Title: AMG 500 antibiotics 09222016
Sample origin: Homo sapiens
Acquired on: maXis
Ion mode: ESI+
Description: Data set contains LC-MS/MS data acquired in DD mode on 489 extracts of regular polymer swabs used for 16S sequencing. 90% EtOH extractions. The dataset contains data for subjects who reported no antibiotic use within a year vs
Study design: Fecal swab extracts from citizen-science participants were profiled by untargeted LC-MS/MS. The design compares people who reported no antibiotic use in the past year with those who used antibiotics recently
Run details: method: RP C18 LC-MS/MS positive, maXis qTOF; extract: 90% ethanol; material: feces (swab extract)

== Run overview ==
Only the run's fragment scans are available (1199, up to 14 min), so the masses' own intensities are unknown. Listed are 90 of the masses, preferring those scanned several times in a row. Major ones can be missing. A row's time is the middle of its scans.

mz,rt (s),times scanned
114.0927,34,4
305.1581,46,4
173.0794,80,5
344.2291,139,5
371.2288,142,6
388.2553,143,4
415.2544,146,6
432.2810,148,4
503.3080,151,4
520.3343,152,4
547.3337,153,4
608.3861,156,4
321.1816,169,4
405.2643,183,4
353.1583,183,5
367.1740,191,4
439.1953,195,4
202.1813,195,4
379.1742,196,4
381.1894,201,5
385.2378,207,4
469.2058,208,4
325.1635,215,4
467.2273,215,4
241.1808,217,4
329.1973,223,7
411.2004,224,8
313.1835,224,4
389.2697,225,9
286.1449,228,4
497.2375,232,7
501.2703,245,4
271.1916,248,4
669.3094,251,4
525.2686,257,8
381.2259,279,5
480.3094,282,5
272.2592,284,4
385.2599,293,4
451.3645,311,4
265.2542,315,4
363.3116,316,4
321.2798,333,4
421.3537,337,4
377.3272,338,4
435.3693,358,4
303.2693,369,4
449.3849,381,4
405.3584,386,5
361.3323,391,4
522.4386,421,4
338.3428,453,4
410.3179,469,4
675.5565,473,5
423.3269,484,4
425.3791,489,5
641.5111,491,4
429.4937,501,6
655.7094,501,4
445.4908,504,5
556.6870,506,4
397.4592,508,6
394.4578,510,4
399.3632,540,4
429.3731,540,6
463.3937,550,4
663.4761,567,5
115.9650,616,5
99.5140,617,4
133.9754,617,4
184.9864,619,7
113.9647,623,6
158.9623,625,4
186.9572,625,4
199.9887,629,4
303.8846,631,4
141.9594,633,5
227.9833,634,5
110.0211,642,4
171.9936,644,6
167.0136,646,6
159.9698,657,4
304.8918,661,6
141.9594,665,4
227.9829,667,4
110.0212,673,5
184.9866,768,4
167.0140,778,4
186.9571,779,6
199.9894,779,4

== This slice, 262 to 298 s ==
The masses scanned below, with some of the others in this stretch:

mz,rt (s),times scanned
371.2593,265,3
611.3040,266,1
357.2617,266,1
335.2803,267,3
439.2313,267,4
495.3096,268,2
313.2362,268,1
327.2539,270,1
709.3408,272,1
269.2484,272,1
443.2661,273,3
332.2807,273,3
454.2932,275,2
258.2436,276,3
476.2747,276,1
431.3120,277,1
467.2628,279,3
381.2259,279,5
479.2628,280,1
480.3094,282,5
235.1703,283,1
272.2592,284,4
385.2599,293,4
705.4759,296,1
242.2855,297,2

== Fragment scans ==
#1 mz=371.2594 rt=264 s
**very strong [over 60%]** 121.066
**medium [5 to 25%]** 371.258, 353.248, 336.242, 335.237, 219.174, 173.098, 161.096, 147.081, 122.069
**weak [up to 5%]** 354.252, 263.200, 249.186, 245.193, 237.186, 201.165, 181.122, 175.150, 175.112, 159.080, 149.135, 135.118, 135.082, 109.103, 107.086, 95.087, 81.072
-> Ion formula C24H35O3+; adduct and structure open.

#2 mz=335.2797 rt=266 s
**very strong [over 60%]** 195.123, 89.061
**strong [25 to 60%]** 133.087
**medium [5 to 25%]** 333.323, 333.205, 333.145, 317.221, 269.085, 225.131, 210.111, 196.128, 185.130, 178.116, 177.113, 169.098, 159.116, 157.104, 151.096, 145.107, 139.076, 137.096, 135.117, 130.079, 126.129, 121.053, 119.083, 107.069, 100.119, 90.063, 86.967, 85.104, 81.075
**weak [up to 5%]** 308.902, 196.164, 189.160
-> Best ion formula, uncertain: C18H39O5+. This scan alone may not settle the call.

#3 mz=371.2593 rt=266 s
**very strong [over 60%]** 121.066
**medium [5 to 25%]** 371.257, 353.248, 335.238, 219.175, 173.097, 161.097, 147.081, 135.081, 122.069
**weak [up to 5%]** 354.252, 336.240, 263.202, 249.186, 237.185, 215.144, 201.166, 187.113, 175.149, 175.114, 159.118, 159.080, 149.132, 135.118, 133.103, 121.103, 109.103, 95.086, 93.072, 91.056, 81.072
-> Tentatively 3-Oxochola-1,4-dien-24-oic Acid, CC(CCC(=O)O)C1CCC2C3CCC4=CC(=O)C=CC4(C)C3CCC12C (C24H34O3, [M+H]+). Class: Steroids and steroid derivatives.
Peaks: 95.086 = C7H11+; 121.066 = C8H9O+; 147.081 = C10H11O+; 161.097 = C11H13O+; 219.175 = C15H23O+; 335.238 = C24H31O+; 353.248 = C24H33O2+; 371.257 = C24H35O3+ precursor
Chance of each structure for C24H34O3 [M+H]+: 3-Oxochola-1,4-dien-24-oic Acid, CC(CCC(=O)O)C1CCC2C3CCC4=CC(=O)C=CC4(C)C3CCC12C, p=0.63; something else, p=0.37

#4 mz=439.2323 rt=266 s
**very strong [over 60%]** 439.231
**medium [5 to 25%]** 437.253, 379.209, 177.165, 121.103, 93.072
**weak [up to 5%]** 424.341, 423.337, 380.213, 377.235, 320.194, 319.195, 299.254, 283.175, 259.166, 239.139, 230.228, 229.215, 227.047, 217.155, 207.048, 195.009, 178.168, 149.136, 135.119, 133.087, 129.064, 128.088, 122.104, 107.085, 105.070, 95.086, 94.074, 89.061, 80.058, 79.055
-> Best ion formula, uncertain: C21H36NaO8+. This scan alone may not settle the call.
Peaks: 79.055 = C6H7+; 95.086 = C7H11+; 105.070 = C8H9+; 107.085 = C8H11+; 177.165 = C13H21+; 229.215 = C14H29O2+; 259.166 = C15H24NaO2+; 283.175 = C12H27O7+; 379.209 = C19H32NaO6+; 439.231 = C21H36NaO8+ precursor

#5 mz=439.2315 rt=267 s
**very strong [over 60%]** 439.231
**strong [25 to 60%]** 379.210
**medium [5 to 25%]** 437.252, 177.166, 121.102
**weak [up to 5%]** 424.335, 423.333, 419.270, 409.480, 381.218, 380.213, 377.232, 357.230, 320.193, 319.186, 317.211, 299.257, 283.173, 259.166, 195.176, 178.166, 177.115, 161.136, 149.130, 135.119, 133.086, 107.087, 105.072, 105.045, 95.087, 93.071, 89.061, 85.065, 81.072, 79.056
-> C21H36NaO8+; most likely C21H36O8 as [M+Na]+. No structure assigned. This scan alone may not settle the call.
Peaks: 93.071 = C7H9+; 121.102 = C9H13+; 133.086 = C6H13O3+; 259.166 = C15H24NaO2+; 319.186 = C17H28NaO4+; 439.231 = C21H36NaO8+ precursor

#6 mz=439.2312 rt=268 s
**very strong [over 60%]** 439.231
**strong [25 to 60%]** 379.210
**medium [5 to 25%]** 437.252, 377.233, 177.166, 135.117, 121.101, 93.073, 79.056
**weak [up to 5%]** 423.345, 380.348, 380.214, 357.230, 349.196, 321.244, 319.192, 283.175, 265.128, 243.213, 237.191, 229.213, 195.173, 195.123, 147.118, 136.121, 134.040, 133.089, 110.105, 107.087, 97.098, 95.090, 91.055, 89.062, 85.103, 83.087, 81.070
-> Best ion formula, uncertain: C21H36NaO8+. This scan alone may not settle the call.

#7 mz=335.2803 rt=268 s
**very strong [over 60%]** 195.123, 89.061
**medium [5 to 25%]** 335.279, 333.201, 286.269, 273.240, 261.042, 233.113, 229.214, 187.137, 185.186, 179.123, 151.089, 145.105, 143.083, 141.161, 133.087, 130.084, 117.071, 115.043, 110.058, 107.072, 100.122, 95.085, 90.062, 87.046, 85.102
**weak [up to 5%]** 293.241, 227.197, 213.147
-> Best ion formula, uncertain: C18H39O5+. Much of the strong signal is not assigned to this ion.

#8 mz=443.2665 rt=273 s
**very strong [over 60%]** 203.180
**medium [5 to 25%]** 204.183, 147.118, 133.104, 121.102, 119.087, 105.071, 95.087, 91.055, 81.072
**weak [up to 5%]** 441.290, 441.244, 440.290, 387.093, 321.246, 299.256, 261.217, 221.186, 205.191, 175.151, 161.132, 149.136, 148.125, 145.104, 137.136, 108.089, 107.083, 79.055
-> Best ion formula, uncertain: C23H39O8+. Class: Prenol lipids. This scan alone may not settle the call.
Peaks: 91.055 = C7H7+; 105.071 = C8H9+; 121.102 = C9H13+; 203.180 = C15H23+

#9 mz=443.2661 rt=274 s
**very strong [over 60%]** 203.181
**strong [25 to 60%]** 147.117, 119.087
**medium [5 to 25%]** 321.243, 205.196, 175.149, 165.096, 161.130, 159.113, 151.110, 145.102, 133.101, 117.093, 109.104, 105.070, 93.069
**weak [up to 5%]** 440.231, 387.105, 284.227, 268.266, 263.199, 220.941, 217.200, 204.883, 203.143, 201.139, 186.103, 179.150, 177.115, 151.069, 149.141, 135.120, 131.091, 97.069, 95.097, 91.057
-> Best ion formula, uncertain: C23H39O8+. This scan alone may not settle the call.

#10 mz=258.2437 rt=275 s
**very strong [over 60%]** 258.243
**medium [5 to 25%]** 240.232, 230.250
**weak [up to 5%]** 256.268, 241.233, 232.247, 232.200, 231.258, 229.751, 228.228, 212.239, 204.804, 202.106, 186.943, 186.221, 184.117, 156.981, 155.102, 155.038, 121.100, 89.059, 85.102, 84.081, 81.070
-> Ion formula C15H32NO2+; adduct and structure open. This scan alone may not settle the call.

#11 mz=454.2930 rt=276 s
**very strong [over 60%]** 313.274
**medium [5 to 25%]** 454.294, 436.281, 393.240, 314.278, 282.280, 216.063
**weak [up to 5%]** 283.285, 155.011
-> Fragments are those of a lysophosphatidylethanolamine. Mass fits LPE 16:0, C21H44NO7P, as [M+H]+.
Peaks: 216.063 = C5H15NO6P+; 282.280 = C18H36NO+; 313.274 = C19H37O3+; 393.240 = C19H38O6P+; 436.281 = C21H43NO6P+; 454.294 = C21H45NO7P+ precursor

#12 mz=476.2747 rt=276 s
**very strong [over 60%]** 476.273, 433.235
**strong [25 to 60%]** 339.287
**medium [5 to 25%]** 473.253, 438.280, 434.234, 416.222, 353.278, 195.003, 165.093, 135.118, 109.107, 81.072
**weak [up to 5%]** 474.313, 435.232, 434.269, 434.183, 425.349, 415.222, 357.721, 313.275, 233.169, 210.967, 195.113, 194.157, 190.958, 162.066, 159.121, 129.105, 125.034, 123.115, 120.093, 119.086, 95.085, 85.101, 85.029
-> Elutes with scan 11, and the two masses fit one molecule, C21H44NO7P, as [M+H]+ there and [M+Na]+ here. Tentatively the lipid LPE 16:0 (C21H44NO7P, [M+Na]+).
Peaks: 95.085 = C7H11+; 119.086 = C9H11+; 195.003 = C3H9NaO6P+; 339.287 = C19H40NaO3+; 415.222 = C19H37NaO6P+; 433.235 = C19H39NaO7P+; 434.269 = C21H41NO6P+; 476.273 = C21H44NNaO7P+ precursor

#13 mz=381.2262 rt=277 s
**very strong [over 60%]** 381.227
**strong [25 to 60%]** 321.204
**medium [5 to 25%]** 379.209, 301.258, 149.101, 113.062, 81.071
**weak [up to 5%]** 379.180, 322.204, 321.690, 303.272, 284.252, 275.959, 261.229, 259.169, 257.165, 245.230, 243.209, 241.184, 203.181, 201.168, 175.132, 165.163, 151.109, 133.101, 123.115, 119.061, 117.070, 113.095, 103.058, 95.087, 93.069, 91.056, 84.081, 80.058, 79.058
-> Ion formula C19H34NaO6+; adduct and structure open. This scan alone may not settle the call.

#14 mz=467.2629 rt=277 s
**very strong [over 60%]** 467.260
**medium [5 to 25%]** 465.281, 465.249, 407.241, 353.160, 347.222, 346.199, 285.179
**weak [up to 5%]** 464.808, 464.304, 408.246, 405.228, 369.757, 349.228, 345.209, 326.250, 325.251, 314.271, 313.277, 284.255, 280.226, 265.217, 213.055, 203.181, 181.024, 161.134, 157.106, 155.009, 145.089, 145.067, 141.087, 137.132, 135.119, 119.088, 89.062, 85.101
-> Ion formula C23H40NaO8+; adduct and structure open. This scan alone may not settle the call.

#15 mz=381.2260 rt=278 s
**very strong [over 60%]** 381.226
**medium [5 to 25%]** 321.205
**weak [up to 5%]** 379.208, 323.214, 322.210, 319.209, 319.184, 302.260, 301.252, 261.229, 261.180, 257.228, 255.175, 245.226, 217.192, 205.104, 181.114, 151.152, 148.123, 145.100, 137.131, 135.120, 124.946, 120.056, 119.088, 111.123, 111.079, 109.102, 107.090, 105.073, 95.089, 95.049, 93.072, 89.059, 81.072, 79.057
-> C19H34NaO6+; most likely C19H34O6 as [M+Na]+. No structure assigned. This scan alone may not settle the call.
Peaks: 89.059 = C4H9O2+; 95.049 = C6H7O+; 109.102 = C8H13+; 111.079 = C7H11O+; 245.226 = C18H29+; 255.175 = C18H23O+; 381.226 = C19H34NaO6+ precursor

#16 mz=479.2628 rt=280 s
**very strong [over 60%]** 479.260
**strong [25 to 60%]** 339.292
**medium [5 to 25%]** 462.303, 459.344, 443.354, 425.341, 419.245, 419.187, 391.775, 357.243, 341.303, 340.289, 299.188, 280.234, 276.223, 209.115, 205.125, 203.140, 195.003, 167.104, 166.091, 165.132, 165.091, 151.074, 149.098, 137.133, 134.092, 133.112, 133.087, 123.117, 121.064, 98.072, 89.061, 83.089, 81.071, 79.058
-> Small ions: 137.133 C10H17+, 123.117 C9H15+, 81.071 C6H9+. Formula: undetermined. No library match.

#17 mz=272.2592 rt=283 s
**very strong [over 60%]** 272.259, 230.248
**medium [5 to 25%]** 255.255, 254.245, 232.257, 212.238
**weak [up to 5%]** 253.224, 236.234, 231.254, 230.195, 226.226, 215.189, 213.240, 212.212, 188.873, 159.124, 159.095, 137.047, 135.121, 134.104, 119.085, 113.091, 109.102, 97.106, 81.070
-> C16H34NO2+; most likely C16H33NO2 as [M+H]+. No structure assigned.
Peaks: 212.238 = C14H30N+; 230.248 = C14H32NO+; 272.259 = C16H34NO2+ precursor
Chance of each structure for C16H33NO2 [M+H]+: CC(=O)NCCCCCCCCCCCCCCO (in silico), p=0.07; CCCCCCCCCCCCC(CO)NC(C)=O (in silico), p=0.05; something else, p=0.88

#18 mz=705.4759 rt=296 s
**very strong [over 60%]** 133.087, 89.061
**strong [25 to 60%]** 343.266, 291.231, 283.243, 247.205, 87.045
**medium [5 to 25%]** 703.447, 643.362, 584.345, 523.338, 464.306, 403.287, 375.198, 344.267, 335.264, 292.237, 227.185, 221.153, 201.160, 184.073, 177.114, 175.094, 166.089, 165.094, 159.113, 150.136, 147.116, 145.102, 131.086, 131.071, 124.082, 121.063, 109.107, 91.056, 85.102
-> Small ions: 147.116 C11H15+, 133.087 C6H13O3+, 131.086 C10H11+, 131.071 C6H11O3+, 87.045 C4H7O2+, 85.102 C6H13+. Commonly read as 133.087 (polyethylene glycol unit), though other structures fit. Formula: undetermined. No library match.

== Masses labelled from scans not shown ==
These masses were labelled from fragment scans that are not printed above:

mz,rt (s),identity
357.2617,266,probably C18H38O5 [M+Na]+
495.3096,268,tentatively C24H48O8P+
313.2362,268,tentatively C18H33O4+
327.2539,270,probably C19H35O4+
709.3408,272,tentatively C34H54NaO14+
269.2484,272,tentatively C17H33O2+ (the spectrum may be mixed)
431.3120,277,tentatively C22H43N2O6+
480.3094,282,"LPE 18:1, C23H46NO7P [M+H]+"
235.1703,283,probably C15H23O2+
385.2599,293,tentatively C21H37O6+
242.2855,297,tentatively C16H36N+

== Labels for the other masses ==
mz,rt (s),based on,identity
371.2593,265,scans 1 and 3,"tentatively 3-Oxochola-1,4-dien-24-oic Acid, C24H34O3 [M+H]+"
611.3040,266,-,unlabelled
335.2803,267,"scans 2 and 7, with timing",probably [M+H]+ of the molecule that gives 357.2617 (C18H38O5)
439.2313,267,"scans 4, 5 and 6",probably C21H36O8 [M+Na]+
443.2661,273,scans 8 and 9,tentatively C23H39O8+
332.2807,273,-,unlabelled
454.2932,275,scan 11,"LPE 16:0, C21H44NO7P [M+H]+"
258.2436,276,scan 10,probably C15H32NO2+
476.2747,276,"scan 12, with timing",probably [M+Na]+ of the molecule that gives 454.2932 (LPE 16:0)
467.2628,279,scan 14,probably C23H40NaO8+
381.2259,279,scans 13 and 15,probably C19H34O6 [M+Na]+
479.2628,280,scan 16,unlabelled
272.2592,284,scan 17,probably C16H33NO2 [M+H]+
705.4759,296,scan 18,unlabelled

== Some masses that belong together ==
- At 266 s, 2 masses probably come from one molecule, C18H38O5: 357.2617 [M+Na]+ and 335.2803 [M+H]+.
- At 275 s, 2 masses probably come from one molecule, LPE 16:0 (C21H44NO7P): 454.2932 [M+H]+ and 476.2747 [M+Na]+.